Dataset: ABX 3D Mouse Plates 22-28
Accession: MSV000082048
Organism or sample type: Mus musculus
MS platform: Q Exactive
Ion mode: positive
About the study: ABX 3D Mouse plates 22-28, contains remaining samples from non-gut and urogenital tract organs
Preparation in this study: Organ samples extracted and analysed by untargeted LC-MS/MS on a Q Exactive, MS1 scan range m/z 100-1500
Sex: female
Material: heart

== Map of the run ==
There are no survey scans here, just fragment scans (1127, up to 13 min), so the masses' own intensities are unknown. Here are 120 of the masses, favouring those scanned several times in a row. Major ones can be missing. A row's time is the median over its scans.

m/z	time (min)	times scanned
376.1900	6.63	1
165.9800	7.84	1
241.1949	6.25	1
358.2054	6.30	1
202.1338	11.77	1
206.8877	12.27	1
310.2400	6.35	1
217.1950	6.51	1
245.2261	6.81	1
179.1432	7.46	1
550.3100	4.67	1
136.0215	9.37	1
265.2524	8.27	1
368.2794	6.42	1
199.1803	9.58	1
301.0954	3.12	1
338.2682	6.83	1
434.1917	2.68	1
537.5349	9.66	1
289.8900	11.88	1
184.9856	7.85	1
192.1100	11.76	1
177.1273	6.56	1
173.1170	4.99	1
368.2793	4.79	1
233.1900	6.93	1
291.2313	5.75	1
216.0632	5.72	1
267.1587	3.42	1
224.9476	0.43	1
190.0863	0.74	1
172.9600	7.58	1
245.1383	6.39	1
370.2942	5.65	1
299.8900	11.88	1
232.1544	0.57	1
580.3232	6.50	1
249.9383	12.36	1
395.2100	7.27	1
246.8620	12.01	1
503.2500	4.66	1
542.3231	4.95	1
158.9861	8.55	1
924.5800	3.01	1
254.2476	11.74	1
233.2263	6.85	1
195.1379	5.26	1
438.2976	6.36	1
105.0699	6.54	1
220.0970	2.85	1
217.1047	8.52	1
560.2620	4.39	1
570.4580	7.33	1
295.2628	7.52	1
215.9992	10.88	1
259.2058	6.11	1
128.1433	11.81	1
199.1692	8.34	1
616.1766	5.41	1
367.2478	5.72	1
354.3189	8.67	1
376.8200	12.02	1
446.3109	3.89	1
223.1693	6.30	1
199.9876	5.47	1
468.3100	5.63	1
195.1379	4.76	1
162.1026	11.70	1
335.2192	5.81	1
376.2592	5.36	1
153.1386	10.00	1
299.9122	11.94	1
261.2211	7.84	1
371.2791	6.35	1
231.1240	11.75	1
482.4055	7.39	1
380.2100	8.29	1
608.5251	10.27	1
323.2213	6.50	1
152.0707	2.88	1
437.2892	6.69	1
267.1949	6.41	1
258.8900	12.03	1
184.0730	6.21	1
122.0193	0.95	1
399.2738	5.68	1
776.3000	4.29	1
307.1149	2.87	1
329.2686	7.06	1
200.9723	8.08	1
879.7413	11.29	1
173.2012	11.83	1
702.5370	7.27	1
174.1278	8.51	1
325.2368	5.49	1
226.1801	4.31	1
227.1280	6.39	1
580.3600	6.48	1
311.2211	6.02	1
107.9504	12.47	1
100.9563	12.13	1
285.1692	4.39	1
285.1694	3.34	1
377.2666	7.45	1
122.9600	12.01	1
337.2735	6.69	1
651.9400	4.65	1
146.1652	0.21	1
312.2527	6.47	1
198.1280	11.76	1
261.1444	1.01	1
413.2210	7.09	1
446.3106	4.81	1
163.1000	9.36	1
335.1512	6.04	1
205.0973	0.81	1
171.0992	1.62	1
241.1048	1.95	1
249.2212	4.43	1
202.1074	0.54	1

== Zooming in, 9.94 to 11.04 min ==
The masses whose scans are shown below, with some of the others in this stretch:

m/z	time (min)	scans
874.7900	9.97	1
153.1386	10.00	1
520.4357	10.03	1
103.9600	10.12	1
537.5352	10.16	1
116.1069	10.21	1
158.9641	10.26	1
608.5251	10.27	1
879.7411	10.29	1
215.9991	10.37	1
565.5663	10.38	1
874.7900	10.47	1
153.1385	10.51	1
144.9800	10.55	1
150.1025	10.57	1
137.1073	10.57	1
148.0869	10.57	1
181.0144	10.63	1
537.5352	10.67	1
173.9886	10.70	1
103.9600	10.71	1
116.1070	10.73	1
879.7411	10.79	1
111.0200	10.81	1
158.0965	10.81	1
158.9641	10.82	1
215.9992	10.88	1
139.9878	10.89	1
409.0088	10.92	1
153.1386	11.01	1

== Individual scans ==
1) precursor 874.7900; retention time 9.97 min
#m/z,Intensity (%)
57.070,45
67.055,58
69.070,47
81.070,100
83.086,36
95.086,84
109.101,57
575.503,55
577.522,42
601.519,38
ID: Best ion formula, uncertain: C55H104NO6+.
Annotated peaks:
- 57.070 C4H9+
- 67.055 C5H7+
- 69.070 C5H9+
- 81.070 C6H9+
- 83.086 C6H11+
- 95.086 C7H11+
- 109.101 C8H13+
- 575.503 C37H67O4+
- 601.519 C39H69O4+

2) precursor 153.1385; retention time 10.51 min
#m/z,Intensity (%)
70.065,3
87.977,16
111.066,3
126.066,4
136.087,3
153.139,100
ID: Best ion formula, uncertain: C9H17N2+. This scan alone may not settle the call.

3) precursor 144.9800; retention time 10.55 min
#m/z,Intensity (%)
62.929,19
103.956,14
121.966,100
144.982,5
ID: Likely inorganic or metal-containing ion. This scan alone may not settle the call. (p = 0.78)

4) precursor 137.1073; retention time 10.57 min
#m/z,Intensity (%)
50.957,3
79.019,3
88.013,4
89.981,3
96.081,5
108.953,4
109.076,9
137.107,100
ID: Ion formula C8H13N2+; adduct and structure open.

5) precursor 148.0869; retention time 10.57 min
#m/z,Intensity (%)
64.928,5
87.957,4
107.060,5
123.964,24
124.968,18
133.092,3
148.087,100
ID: Best ion formula, uncertain: C8H10N3+.

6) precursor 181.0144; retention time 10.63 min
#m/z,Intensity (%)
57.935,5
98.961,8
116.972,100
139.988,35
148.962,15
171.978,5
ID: Likely inorganic or metal-containing ion. (p = 0.80)

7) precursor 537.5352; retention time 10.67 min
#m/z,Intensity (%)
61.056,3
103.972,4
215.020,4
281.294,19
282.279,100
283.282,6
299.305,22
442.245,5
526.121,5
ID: Tentatively N-[2-(hexadecanoylamino)ethyl]hexadecanamide, CCCCCCCCCCCCCCCC(=O)NCCNC(=O)CCCCCCCCCCCCCCC or a related isomer (C34H68N2O2, [M+H]+). (p = 0.67). Class: Fatty Acyls.
Annotated peaks:
- 281.294 C18H37N2+
- 282.279 C18H36NO+
- 299.305 C18H39N2O+

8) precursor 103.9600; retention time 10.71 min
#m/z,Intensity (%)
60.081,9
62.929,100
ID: Likely inorganic or metal-containing ion. This scan alone may not settle the call. (p = 0.78)

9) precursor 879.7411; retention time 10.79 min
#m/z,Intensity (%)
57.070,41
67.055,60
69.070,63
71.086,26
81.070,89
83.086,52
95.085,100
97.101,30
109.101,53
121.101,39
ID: Likely formula C55H100O6 ([M+Na]+, ion C55H100NaO6+). (p = 0.88). Class: Glycerolipids.
Annotated peaks:
- 57.070 C4H9+
- 67.055 C5H7+
- 69.070 C5H9+
- 71.086 C5H11+
- 81.070 C6H9+
- 83.086 C6H11+
- 95.085 C7H11+
- 97.101 C7H13+
- 109.101 C8H13+
- 121.101 C9H13+

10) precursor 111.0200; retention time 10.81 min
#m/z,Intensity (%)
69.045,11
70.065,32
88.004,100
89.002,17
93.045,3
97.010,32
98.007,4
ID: Unknown.

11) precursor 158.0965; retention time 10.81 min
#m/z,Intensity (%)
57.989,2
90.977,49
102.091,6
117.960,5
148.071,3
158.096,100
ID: Likely inorganic or metal-containing ion. This scan alone may not settle the call. (p = 0.78)

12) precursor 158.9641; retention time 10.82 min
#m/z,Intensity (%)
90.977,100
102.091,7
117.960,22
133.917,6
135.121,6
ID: Likely salt cluster ion. (p = 0.65)

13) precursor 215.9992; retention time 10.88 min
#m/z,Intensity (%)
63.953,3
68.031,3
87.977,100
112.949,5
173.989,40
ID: Likely inorganic or metal-containing ion. (p = 0.65)

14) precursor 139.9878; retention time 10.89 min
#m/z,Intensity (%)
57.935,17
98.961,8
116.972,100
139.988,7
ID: Likely inorganic or metal-containing ion. (p = 0.80)

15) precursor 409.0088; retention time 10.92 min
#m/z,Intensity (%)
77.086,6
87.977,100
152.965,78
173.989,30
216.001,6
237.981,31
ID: Likely inorganic or metal-containing ion. (p = 0.80)

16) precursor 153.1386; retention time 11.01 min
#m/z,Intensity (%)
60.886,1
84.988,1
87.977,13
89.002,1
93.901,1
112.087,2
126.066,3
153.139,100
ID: Best ion formula, uncertain: C9H17N2+. This scan alone may not settle the call.

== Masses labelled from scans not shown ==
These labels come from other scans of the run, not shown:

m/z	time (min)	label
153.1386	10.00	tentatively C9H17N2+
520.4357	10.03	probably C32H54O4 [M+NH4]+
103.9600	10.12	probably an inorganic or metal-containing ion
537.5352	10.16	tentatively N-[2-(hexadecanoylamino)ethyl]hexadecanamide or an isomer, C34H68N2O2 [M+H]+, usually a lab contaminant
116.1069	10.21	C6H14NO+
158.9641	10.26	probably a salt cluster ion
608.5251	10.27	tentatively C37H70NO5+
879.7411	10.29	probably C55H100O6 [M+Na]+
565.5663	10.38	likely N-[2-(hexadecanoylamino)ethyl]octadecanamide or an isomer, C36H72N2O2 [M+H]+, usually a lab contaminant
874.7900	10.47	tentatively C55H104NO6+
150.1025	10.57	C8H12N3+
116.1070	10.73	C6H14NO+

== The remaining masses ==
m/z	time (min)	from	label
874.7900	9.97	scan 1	tentatively C55H104NO6+
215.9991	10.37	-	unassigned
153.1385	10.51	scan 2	tentatively C9H17N2+
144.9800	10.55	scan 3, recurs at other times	probably an inorganic or metal-containing ion (perhaps background, or a peak's tail)
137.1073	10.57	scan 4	probably C8H13N2+
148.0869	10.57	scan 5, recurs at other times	tentatively C8H10N3+ (perhaps background, or a peak's tail)
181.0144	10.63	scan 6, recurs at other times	probably an inorganic or metal-containing ion (perhaps background, or a peak's tail)
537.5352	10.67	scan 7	tentatively N-[2-(hexadecanoylamino)ethyl]hexadecanamide or an isomer, C34H68N2O2 [M+H]+, usually a lab contaminant
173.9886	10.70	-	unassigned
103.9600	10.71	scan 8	probably an inorganic or metal-containing ion
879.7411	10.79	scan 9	probably C55H100O6 [M+Na]+
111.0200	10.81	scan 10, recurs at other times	unassigned (perhaps background, or a peak's tail)
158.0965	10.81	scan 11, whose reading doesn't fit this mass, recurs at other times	unassigned (perhaps background, or a peak's tail)
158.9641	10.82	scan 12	probably a salt cluster ion
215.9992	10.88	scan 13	probably an inorganic or metal-containing ion
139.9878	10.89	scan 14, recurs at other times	probably an inorganic or metal-containing ion (perhaps background, or a peak's tail)
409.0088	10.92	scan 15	probably an inorganic or metal-containing ion
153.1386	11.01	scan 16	tentatively C9H17N2+